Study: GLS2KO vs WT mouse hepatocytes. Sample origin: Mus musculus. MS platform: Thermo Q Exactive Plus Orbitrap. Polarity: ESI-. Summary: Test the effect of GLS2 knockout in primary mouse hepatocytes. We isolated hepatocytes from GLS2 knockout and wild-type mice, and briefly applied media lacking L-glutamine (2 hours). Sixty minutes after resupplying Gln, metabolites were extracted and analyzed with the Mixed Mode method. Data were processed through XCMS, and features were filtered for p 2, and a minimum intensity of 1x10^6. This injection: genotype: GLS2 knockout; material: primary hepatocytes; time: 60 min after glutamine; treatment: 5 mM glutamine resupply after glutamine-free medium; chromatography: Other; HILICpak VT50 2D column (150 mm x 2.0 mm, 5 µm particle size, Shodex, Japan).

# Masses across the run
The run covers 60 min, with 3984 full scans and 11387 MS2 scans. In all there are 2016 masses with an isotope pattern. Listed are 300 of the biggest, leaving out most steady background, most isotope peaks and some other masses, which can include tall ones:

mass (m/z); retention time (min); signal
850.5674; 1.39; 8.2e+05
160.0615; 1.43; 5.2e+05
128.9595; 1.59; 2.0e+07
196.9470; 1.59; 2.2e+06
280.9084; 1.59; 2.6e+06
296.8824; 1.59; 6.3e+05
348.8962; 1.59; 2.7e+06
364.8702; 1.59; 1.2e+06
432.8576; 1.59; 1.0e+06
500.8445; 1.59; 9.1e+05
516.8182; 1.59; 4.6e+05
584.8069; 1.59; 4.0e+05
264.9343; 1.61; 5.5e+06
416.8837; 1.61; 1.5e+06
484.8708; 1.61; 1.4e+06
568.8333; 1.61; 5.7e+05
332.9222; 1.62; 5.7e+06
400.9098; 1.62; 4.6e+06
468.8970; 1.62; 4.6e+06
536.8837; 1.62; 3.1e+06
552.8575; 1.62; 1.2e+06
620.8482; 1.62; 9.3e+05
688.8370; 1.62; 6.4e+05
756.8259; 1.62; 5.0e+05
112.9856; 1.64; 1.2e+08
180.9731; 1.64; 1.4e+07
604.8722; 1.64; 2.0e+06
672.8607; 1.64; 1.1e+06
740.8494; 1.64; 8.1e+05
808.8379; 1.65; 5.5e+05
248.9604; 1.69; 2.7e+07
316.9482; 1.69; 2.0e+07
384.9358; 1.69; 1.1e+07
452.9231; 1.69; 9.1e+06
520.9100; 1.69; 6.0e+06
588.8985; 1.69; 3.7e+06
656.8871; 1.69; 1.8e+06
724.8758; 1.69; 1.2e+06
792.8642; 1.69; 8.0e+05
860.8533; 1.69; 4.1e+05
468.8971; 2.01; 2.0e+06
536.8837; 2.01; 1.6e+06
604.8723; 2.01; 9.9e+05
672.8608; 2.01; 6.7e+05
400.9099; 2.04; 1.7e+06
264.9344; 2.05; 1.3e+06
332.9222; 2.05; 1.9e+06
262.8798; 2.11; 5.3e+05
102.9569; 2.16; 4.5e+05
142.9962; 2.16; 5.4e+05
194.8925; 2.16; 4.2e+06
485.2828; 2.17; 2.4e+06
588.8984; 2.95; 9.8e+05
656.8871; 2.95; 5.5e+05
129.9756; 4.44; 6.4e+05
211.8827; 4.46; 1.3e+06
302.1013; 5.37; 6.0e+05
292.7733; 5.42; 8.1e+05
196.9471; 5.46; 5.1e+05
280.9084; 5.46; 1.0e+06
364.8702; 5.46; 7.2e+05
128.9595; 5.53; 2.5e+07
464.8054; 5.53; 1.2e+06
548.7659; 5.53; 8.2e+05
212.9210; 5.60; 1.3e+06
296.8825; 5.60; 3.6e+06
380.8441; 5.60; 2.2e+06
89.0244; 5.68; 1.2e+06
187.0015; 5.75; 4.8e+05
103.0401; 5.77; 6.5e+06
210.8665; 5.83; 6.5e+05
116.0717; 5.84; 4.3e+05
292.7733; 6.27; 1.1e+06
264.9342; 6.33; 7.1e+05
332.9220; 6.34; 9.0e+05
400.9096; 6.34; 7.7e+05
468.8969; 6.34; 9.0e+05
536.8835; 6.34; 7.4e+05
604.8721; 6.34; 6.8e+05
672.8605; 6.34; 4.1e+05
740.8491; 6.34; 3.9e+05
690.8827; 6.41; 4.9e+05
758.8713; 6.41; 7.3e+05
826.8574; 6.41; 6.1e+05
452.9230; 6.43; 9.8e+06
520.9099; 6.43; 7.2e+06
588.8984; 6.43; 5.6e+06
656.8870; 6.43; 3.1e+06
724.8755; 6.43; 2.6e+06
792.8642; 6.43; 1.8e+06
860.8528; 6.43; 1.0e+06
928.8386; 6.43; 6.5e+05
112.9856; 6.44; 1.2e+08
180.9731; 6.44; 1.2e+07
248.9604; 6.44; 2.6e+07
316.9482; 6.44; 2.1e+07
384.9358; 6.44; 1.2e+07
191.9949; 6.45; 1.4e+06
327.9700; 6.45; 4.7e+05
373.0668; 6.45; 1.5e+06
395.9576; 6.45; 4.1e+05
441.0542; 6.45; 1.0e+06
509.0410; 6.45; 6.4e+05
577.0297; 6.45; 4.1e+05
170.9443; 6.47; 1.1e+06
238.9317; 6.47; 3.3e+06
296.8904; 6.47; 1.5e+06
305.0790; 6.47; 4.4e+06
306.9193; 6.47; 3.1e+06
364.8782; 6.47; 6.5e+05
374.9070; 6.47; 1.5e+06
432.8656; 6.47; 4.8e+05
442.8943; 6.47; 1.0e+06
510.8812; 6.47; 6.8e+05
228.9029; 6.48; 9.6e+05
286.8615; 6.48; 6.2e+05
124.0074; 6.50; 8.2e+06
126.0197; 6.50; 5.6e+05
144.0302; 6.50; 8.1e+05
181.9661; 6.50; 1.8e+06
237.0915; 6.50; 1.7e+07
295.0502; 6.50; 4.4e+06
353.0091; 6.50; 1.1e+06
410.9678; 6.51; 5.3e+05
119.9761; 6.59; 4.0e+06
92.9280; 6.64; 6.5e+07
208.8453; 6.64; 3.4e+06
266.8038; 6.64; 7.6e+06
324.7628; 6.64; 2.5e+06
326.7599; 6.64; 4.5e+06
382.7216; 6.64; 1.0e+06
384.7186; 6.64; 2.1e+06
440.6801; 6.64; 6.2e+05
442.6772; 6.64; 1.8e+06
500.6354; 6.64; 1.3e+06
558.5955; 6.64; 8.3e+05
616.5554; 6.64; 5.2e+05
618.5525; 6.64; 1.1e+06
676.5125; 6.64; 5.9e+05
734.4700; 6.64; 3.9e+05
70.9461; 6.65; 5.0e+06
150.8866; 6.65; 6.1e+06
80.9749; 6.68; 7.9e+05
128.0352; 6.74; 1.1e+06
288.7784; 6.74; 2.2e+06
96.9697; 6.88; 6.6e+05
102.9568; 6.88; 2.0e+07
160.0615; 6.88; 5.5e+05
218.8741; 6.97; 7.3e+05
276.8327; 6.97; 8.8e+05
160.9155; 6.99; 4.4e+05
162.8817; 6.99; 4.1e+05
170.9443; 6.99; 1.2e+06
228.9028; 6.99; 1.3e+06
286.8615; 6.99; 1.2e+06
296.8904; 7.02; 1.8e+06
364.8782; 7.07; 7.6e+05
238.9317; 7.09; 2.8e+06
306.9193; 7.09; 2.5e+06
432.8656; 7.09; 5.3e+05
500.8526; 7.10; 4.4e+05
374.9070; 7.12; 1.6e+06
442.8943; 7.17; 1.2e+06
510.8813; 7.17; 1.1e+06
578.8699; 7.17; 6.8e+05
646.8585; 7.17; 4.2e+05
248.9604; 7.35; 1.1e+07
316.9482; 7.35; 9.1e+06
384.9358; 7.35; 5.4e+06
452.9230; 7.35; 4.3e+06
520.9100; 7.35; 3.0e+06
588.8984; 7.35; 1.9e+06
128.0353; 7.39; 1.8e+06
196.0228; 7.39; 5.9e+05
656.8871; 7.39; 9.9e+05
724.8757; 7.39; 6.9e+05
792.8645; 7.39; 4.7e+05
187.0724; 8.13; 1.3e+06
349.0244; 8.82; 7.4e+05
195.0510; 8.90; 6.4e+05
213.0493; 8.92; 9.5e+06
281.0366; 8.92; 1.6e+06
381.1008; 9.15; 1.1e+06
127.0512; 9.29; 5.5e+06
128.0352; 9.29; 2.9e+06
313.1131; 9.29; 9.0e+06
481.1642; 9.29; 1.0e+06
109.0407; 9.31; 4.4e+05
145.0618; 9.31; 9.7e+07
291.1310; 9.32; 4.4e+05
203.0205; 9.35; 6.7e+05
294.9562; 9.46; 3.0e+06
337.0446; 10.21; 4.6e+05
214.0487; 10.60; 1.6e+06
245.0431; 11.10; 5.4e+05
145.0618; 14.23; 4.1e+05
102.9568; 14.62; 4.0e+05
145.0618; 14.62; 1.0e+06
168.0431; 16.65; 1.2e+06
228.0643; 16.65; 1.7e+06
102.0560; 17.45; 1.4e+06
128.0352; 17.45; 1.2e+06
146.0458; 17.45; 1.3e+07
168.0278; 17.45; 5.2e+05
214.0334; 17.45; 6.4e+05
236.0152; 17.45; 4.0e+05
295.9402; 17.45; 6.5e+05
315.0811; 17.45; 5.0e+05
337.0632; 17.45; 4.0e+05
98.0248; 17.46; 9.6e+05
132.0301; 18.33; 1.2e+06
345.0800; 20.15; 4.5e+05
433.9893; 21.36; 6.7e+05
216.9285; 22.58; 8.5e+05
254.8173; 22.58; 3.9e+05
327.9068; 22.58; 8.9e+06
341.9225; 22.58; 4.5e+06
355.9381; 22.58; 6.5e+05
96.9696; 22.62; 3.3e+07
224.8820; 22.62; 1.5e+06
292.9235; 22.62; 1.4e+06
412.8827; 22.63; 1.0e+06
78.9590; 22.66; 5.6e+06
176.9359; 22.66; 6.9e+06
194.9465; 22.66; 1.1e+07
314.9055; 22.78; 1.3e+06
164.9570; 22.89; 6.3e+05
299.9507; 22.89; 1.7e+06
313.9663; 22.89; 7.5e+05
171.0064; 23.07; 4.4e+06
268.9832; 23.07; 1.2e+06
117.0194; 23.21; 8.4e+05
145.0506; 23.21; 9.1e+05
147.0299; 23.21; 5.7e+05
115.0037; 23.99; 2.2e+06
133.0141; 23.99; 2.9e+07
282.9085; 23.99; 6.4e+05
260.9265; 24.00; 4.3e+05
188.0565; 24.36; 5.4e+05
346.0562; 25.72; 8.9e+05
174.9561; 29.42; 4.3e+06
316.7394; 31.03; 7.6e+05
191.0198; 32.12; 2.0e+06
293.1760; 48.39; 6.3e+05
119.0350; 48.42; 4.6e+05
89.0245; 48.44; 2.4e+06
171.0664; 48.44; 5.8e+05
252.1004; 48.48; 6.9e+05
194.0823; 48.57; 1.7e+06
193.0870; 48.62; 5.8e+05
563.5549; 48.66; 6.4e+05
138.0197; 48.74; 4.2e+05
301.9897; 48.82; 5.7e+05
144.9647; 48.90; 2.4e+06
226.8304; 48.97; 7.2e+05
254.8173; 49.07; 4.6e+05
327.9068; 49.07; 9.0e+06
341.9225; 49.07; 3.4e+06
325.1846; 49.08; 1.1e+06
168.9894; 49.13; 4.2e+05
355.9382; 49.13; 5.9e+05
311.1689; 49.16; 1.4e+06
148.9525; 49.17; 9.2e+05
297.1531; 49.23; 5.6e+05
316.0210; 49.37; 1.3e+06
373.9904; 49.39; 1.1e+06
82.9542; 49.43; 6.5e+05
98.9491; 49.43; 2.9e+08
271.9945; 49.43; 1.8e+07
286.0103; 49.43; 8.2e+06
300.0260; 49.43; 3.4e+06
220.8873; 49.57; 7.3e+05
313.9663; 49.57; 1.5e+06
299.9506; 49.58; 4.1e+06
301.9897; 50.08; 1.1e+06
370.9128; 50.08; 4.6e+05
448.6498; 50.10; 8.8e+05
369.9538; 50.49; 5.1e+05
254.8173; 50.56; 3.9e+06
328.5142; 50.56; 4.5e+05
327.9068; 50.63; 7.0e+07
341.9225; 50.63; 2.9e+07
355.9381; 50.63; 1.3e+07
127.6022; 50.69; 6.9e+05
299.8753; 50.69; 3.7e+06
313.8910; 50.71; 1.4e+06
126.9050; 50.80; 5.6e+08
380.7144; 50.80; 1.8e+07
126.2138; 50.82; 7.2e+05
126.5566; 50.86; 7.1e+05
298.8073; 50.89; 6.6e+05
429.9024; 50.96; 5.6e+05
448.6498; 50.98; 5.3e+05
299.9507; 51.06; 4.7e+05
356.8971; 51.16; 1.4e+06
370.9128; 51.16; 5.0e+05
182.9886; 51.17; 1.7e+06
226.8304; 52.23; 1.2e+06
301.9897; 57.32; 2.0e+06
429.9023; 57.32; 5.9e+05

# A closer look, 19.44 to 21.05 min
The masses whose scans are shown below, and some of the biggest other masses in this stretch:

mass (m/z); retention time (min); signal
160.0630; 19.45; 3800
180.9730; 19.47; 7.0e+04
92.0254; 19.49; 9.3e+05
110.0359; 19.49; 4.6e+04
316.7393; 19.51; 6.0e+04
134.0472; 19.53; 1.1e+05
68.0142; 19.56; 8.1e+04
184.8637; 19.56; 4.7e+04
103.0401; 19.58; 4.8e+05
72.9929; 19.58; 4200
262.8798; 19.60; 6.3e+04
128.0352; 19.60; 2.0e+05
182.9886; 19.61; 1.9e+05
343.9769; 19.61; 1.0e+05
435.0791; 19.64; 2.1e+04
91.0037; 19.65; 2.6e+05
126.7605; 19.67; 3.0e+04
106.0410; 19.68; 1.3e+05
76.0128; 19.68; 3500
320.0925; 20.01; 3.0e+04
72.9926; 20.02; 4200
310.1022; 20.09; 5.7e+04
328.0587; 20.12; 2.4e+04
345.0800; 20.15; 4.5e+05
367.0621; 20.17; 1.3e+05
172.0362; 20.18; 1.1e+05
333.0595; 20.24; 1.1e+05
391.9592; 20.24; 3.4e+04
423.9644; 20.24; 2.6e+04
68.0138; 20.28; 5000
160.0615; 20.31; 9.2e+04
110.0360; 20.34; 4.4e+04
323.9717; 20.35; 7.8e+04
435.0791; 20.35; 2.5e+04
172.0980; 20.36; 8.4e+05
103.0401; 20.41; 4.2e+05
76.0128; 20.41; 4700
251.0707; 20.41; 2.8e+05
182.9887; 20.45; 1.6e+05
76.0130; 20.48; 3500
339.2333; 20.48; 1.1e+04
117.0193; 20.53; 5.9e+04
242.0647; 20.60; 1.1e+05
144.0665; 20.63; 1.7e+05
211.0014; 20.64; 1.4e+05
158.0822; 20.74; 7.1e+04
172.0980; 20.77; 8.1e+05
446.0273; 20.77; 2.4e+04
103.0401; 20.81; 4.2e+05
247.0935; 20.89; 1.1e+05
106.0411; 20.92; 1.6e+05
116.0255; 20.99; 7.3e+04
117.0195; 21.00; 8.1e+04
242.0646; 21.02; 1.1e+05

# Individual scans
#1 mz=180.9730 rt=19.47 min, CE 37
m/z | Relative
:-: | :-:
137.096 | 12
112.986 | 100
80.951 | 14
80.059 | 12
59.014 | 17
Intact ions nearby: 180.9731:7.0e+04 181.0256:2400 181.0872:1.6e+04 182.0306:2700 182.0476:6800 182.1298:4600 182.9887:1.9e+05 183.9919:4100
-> C3HF3NaO4-; most likely C2HF3O2 as [M-H+HCOONa]-. No structure assigned. Another ion of the same compound would help confirm this. (p = 0.85).
Peak formulas, by exact mass: 112.986 C2F3O2- (loss of CHNaO2)

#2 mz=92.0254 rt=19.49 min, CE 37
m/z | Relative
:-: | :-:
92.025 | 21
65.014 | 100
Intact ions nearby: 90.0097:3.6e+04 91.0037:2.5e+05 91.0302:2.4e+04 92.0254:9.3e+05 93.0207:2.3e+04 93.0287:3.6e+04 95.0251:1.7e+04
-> Ion formula C4H2N3-; adduct and structure open. (p = 1.00). Class: Organonitrogen compounds. Possibly formed in the source.
Peak formulas, by exact mass: 65.014 C3HN2- (loss of HCN) | 92.025 precursor

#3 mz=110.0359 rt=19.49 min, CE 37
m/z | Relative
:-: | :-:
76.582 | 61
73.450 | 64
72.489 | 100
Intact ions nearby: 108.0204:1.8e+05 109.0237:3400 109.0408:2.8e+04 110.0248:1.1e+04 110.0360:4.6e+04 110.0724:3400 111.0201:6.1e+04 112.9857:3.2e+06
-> Ion formula C4H4N3O-; adduct and structure open. Another ion of the same compound would help confirm this. Much of the strong signal is not assigned to this ion.

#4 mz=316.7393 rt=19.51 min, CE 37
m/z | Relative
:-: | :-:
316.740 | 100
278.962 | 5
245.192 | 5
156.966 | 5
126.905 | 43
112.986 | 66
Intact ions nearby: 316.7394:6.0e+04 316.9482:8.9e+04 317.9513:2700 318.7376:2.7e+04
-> Likely inorganic or metal-containing ion. (p = 0.65) The spectrum may be mixed.

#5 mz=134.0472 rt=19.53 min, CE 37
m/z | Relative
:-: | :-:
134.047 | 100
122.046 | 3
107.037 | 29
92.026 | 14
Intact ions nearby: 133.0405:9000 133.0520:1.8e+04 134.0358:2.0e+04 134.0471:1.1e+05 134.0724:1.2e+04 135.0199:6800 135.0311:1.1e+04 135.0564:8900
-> Tentatively Adenine, Nc1nc[nH]c2ncnc1-2 (C5H5N5, [M-H]-). (p = 0.66).
Chance of each structure for C5H5N5 [M-H]-: 66% Adenine, Nc1nc[nH]c2ncnc1-2 | 10% 1H-Pyrazolo[3,4-d]pyrimidin-4-amine, Nc1ncnc2[nH]ncc12 | 24% other
Peak formulas, by exact mass: 92.026 C4H2N3- (loss of CH2N2) | 107.037 C4H3N4- (loss of HCN) | 134.047 precursor

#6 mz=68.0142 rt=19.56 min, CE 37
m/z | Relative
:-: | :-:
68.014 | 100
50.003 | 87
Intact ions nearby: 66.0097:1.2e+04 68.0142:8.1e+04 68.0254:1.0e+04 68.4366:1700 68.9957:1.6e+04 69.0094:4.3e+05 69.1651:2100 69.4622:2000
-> C3H2NO-; most likely C3H3NO as [M-H]-. No structure assigned. (p = 0.92).
Peak formulas, by exact mass: 50.003 C3N- (loss of H2O) | 68.014 precursor

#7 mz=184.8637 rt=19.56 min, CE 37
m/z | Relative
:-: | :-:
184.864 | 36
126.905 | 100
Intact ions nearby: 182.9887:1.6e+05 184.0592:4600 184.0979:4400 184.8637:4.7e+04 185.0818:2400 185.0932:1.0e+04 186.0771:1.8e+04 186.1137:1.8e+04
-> Likely inorganic or metal-containing ion. (p = 0.65)

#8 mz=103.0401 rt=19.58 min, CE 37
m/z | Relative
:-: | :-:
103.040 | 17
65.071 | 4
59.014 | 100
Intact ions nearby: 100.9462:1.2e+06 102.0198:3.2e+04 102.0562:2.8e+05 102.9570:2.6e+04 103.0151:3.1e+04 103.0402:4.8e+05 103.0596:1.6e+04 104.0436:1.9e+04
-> Ion formula C4H7O3-; adduct and structure open. This scan alone may not settle the call. (p = 0.98).
Peak formulas, by exact mass: 59.014 C2H3O2- (loss of C2H4O) | 103.040 precursor

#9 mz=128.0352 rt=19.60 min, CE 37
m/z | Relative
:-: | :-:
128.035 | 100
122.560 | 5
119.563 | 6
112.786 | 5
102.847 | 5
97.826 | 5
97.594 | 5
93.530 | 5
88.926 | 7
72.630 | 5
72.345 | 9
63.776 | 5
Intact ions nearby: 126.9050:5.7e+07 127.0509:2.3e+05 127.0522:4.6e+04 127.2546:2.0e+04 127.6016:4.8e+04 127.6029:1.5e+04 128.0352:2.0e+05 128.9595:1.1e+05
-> Best ion formula, uncertain: C5H6NO3-. This scan alone may not settle the call.

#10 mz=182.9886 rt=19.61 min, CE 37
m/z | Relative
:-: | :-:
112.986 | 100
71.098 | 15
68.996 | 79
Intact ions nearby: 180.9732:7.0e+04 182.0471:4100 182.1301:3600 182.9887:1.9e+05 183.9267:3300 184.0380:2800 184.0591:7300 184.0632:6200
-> Ion formula C3HF6O2-; adduct and structure open. This scan alone may not settle the call. (p = 0.95).
Peak formulas, by exact mass: 68.996 CF3- (loss of C2HF3O2) | 112.986 C2F3O2- (loss of CHF3)

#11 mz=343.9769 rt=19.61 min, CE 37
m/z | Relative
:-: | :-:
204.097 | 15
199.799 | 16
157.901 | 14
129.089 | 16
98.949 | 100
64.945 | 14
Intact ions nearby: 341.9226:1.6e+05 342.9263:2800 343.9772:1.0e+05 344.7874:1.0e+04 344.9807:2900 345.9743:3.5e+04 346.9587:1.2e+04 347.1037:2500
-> Likely inorganic or metal-containing ion. (p = 0.65)

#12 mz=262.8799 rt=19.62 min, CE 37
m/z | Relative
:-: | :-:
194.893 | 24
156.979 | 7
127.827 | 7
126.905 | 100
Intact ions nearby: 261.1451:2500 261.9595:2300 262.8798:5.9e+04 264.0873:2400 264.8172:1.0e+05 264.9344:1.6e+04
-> Likely inorganic or metal-containing ion. (p = 0.65)

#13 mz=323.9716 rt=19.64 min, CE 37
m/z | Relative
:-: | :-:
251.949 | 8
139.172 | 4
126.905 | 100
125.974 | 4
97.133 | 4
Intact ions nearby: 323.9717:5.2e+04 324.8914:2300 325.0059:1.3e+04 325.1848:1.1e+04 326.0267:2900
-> Likely inorganic or metal-containing ion. (p = 0.65)

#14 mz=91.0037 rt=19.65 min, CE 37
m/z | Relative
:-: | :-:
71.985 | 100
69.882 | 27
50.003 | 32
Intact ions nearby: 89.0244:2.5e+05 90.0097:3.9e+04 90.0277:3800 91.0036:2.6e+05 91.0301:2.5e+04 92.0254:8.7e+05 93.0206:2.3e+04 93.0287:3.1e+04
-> Best ion formula, uncertain: C2H3O4-. (p = 0.74).
Chance of each structure for C2H4O4 [M-H]-: 14% 2,2-dihydroxyacetic Acid, O=C(O)C(O)O | 4% 2-hydroperoxyacetic acid, O=C(O)COO | 3% oxirane-2,2,3-triol, OC1OC1(O)O | 79% other

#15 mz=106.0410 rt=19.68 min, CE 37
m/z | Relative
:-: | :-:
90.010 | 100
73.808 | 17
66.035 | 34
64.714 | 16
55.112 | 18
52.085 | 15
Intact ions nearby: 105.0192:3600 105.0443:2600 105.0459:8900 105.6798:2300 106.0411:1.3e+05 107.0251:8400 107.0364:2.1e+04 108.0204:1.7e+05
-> Ion formula C5H4N3-; adduct and structure open. (p = 0.98).
Peak formulas, by exact mass: 66.035 C4H4N- (loss of CN2) | 90.010 C4N3- (loss of CH4)

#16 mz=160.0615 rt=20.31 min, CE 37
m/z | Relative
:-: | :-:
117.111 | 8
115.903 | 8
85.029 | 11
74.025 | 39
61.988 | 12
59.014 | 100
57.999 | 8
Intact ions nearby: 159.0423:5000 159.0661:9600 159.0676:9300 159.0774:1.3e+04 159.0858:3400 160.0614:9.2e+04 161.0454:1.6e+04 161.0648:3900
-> Ion formula C6H10NO4-; adduct and structure open. (p = 1.00).
Peak formulas, by exact mass: 59.014 C2H3O2- (loss of C4H7NO2) | 74.025 C2H4NO2- (loss of C4H6O2) | 85.029 C4H5O2- (loss of C2H5NO2)

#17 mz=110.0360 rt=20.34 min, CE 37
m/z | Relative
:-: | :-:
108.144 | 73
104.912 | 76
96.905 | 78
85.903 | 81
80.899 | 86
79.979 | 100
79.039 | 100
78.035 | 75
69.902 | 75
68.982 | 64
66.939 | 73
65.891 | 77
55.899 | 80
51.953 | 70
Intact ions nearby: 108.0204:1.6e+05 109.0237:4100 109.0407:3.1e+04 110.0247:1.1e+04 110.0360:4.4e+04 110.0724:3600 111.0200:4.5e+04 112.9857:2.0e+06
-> Best ion formula, uncertain: C4H4N3O-. Much of the strong signal is not assigned to this ion.

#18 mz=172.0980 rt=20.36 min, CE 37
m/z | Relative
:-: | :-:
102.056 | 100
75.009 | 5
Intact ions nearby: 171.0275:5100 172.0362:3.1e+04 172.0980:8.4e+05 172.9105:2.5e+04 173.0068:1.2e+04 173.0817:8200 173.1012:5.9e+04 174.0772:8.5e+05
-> C8H14NO3-; most likely C8H15NO3 as [M-H]-. No structure assigned. (p = 0.98). Class: Carboxylic acids and derivatives.
Peak formulas, by exact mass: 75.009 C2H3O3- (loss of C6H11N) | 102.056 C4H8NO2- (loss of C4H6O)

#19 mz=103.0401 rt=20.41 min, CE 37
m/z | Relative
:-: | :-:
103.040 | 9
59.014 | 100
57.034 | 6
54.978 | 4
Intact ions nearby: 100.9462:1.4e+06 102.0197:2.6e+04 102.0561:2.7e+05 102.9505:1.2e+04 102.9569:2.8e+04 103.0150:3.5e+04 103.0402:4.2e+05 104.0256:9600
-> Ion formula C4H7O3-; adduct and structure open. (p = 1.00).
Peak formulas, by exact mass: 57.034 C3H5O- (loss of CH2O2) | 59.014 C2H3O2- (loss of C2H4O) | 103.040 precursor

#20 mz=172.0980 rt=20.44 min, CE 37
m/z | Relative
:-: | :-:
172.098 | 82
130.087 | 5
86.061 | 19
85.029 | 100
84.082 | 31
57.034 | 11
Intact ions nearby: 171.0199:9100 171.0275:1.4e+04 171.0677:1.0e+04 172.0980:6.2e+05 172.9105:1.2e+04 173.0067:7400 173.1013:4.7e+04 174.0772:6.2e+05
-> C8H14NO3-; most likely C8H15NO3 as [M-H]-. No structure assigned. (p = 0.99).
Chance of each structure for C8H15NO3 [M-H]-: 33% CC(C)(C(=O)O)N1CCOCC1 | 67% other
Peak formulas, by exact mass: 57.034 C3H5O- (loss of C5H9NO2) | 84.082 C5H10N- (loss of C3H4O3) | 85.029 C4H5O2- (loss of C4H9NO) | 86.061 C4H8NO- (loss of C4H6O2) | 130.087 C6H12NO2- (loss of C2H2O) | 172.098 precursor

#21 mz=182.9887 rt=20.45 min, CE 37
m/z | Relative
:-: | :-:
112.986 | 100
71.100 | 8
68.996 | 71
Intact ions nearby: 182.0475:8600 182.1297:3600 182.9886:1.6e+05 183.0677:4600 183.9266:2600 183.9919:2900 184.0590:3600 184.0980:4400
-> Ion formula C3HF6O2-; adduct and structure open. (p = 0.97).
Peak formulas, by exact mass: 68.996 CF3- (loss of C2HF3O2) | 112.986 C2F3O2- (loss of CHF3)

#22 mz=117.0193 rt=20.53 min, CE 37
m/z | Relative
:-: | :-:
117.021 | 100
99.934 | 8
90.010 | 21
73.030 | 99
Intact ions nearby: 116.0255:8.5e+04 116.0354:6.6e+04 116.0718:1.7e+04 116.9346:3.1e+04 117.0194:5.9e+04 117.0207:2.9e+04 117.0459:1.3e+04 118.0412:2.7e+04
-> C4H5O4-; most likely C4H6O4 as [M-H]-. No structure assigned. (p = 0.95).
Chance of each structure for C4H6O4 [M-H]-: 36% Succinic acid, O=C(O)CCC(=O)O | 5% CC(O)C(=O)C(=O)O | 5% Methylmalonic acid, CC(C(=O)O)C(=O)O | 54% other
Peak formulas, by exact mass: 73.030 C3H5O2- (loss of CO2) | 117.021 precursor

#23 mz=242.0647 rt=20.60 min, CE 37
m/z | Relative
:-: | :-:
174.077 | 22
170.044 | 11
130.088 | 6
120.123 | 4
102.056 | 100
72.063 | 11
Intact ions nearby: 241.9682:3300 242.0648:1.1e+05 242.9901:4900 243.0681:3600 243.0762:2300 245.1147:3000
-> C8H13NNaO6-; most likely C7H13NO4 as [M-H+HCOONa]-. No structure assigned. (p = 0.92). Class: Carboxylic acids and derivatives. Another ion of the same compound would help confirm this.
Peak formulas, by exact mass: 102.056 C4H8NO2- (loss of C4H5NaO4) | 130.088 C6H12NO2- (loss of C2HNaO4) | 170.044 C5H9NNaO4- (loss of C3H4O2) | 174.077 C7H12NO4- (loss of CHNaO2)

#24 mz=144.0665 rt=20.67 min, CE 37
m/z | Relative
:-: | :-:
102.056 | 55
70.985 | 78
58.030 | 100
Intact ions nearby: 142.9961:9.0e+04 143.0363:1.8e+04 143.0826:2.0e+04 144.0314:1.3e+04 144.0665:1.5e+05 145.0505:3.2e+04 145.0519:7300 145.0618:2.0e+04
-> C6H10NO3-; most likely C6H11NO3 as [M-H]-. No structure assigned. (p = 0.98).
Chance of each structure for C6H11NO3 [M-H]-: 17% 4-acetamidobutanoate, CC(=O)NCCCC(=O)O | 9% 3-acetamidobutanoic acid, CC(=O)NC(C)CC(=O)O | 5% 2-acetamidobutanoic acid, CCC(NC(C)=O)C(=O)O | 69% other
Peak formulas, by exact mass: 58.030 C2H4NO- (loss of C4H6O2) | 102.056 C4H8NO2- (loss of C2H2O)

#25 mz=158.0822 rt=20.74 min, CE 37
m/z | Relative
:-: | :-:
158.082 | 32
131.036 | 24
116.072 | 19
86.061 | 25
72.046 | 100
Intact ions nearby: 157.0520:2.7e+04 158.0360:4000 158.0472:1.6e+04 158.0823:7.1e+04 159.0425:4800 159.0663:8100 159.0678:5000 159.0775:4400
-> C7H12NO3-; most likely C7H13NO3 as [M-H]-. No structure assigned. (p = 0.98).
Peak formulas, by exact mass: 72.046 C3H6NO- (loss of C4H6O2) | 86.061 C4H8NO- (loss of C3H4O2) | 116.072 C5H10NO2- (loss of C2H2O) | 158.082 precursor

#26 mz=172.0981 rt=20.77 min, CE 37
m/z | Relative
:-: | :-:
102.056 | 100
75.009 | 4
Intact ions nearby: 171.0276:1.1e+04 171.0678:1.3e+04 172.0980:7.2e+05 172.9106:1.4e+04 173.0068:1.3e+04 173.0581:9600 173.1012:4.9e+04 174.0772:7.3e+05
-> C8H14NO3-; most likely C8H15NO3 as [M-H]-. No structure assigned. (p = 0.98).
Peak formulas, by exact mass: 75.009 C2H3O3- (loss of C6H11N) | 102.056 C4H8NO2- (loss of C4H6O)

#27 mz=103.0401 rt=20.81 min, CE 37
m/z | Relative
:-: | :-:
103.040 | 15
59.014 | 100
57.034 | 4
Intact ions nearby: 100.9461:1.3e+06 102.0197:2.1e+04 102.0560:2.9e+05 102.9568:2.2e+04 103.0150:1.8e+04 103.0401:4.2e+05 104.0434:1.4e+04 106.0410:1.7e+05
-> Ion formula C4H7O3-; adduct and structure open. (p = 1.00).
Peak formulas, by exact mass: 57.034 C3H5O- (loss of CH2O2) | 59.014 C2H3O2- (loss of C2H4O) | 103.040 precursor

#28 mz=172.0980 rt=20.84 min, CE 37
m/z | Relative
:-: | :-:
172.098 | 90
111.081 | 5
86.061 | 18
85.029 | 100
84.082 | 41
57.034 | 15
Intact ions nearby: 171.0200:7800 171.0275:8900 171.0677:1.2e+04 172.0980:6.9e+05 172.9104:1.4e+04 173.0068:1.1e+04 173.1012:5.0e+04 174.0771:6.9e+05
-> C8H14NO3-; most likely C8H15NO3 as [M-H]-. No structure assigned. (p = 0.99).
Chance of each structure for C8H15NO3 [M-H]-: 33% CC(C)(C(=O)O)N1CCOCC1 | 67% other
Peak formulas, by exact mass: 57.034 C3H5O- (loss of C5H9NO2) | 84.082 C5H10N- (loss of C3H4O3) | 85.029 C4H5O2- (loss of C4H9NO) | 86.061 C4H8NO- (loss of C4H6O2) | 111.081 C7H11O- (loss of CH3NO2) | 172.098 precursor

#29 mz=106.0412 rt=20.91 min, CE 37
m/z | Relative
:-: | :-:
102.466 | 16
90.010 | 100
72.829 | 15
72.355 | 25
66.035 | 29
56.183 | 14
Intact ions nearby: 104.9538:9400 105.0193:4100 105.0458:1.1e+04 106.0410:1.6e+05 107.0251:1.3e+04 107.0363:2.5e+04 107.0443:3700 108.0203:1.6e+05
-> Ion formula C5H4N3-; adduct and structure open. (p = 0.98).
Peak formulas, by exact mass: 66.035 C4H4N- (loss of CN2) | 90.010 C4N3- (loss of CH4)

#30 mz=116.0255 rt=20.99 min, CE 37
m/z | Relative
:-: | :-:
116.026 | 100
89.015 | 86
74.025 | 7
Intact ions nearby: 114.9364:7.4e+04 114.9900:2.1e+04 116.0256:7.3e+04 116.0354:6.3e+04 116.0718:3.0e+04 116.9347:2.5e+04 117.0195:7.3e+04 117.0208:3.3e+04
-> C6H2N3-; most likely C6H3N3 as [M-H]-. No structure assigned. (p = 0.98).
Chance of each structure for C6H3N3 [M-H]-: 10% prop-1-ene-1,1,3-tricarbonitrile, N#CCC=C(C#N)C#N | 4% 1H-pyrrole-3,4-dicarbonitrile, N#Cc1c[nH]cc1C#N | 3% 1H-pyrrole-2,3-dicarbonitrile, N#Cc1cc[nH]c1C#N | 83% other

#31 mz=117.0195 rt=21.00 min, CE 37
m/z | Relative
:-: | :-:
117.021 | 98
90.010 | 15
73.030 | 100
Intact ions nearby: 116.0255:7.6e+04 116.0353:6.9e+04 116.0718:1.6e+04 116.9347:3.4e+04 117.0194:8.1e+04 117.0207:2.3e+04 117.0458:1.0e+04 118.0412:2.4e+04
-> C4H5O4-; most likely C4H6O4 as [M-H]-. No structure assigned. (p = 0.99).
Chance of each structure for C4H6O4 [M-H]-: 30% Succinic acid, O=C(O)CCC(=O)O | 4% Methylmalonic acid, CC(C(=O)O)C(=O)O | 66% other
Peak formulas, by exact mass: 73.030 C3H5O2- (loss of CO2) | 117.021 precursor

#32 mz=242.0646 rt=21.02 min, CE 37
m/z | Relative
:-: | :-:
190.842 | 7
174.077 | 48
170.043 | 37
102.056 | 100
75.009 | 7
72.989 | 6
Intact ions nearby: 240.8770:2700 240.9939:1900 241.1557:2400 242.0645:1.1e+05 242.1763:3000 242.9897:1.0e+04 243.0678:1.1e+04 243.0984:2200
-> C8H13NNaO6-; most likely C7H13NO4 as [M-H+HCOONa]-. No structure assigned. (p = 0.92). Class: Carboxylic acids and derivatives. Another ion of the same compound would help confirm this.
Peak formulas, by exact mass: 75.009 C2H3O3- (loss of C6H10NNaO3) | 102.056 C4H8NO2- (loss of C4H5NaO4) | 170.043 C5H9NNaO4- (loss of C3H4O2) | 174.077 C7H12NO4- (loss of CHNaO2)

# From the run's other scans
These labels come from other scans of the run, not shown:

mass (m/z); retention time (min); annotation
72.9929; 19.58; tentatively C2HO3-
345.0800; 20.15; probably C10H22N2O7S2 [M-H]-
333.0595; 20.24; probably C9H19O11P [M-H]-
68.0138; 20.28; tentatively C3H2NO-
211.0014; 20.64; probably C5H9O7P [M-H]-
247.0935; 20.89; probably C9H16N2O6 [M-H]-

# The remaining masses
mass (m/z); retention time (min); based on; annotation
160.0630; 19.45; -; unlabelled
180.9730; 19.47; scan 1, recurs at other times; probably C2HF3O2 [M-H+HCOONa]- (perhaps background, or a peak's tail)
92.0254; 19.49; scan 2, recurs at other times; C4H2N3- (perhaps background, or a peak's tail)
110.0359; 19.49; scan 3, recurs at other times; probably C4H4N3O- (the spectrum may be mixed) (perhaps background, or a peak's tail)
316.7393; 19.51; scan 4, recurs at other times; probably an inorganic or metal-containing ion (perhaps background, or a peak's tail)
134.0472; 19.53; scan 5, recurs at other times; tentatively Adenine, C5H5N5 [M-H]- (perhaps background, or a peak's tail)
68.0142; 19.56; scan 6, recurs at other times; probably C3H3NO [M-H]- (perhaps background, or a peak's tail)
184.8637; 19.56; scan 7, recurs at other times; probably an inorganic or metal-containing ion (perhaps background, or a peak's tail)
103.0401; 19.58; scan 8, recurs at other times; probably C4H7O3- (perhaps background, or a peak's tail)
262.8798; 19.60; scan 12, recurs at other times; probably an inorganic or metal-containing ion (perhaps background, or a peak's tail)
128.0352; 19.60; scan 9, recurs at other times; tentatively C5H6NO3- (perhaps background, or a peak's tail)
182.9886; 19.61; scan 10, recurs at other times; probably C3HF6O2- (perhaps background, or a peak's tail)
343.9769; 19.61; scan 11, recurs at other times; probably an inorganic or metal-containing ion (perhaps background, or a peak's tail)
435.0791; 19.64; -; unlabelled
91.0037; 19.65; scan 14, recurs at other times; tentatively C2H3O4- (perhaps background, or a peak's tail)
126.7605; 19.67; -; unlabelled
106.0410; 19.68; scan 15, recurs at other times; C5H4N3- (perhaps background, or a peak's tail)
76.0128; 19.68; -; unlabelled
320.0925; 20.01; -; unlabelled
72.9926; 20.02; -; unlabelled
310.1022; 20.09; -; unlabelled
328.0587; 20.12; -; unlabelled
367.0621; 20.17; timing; probably [M+Na-2H]- of the molecule that gives 345.0800 (C10H22N2O7S2)
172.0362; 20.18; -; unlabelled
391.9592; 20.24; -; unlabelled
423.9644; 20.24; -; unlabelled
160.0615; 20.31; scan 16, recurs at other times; C6H10NO4- (perhaps background, or a peak's tail)
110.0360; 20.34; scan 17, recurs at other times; tentatively C4H4N3O- (the spectrum may be mixed) (perhaps background, or a peak's tail)
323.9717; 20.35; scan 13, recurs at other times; probably an inorganic or metal-containing ion (perhaps background, or a peak's tail)
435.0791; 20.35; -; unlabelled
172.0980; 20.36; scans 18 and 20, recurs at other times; probably C8H15NO3 [M-H]- (perhaps background, or a peak's tail)
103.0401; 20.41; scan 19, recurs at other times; C4H7O3- (perhaps background, or a peak's tail)
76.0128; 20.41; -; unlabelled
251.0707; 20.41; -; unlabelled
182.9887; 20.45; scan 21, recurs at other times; C3HF6O2- (perhaps background, or a peak's tail)
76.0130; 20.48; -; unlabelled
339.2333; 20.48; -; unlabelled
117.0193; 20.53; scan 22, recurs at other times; probably C4H6O4 [M-H]- (perhaps background, or a peak's tail)
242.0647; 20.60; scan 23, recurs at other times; probably C7H13NO4 [M-H+HCOONa]- (perhaps background, or a peak's tail)
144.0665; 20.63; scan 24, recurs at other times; probably C6H11NO3 [M-H]- (perhaps background, or a peak's tail)
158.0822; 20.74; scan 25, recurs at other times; probably C7H13NO3 [M-H]- (perhaps background, or a peak's tail)
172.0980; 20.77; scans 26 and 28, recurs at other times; probably C8H15NO3 [M-H]- (perhaps background, or a peak's tail)
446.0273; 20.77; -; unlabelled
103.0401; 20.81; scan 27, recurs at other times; C4H7O3- (perhaps background, or a peak's tail)
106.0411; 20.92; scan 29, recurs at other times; C5H4N3- (perhaps background, or a peak's tail)
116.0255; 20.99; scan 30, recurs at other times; probably C6H3N3 [M-H]- (perhaps background, or a peak's tail)
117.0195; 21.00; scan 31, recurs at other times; probably C4H6O4 [M-H]- (perhaps background, or a peak's tail)
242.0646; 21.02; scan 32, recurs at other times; probably C7H13NO4 [M-H+HCOONa]- (perhaps background, or a peak's tail)

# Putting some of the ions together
- At 20.15 min, 2 masses probably come from one molecule, C10H22N2O7S2: 345.0800 [M-H]- and 367.0621 [M+Na-2H]-.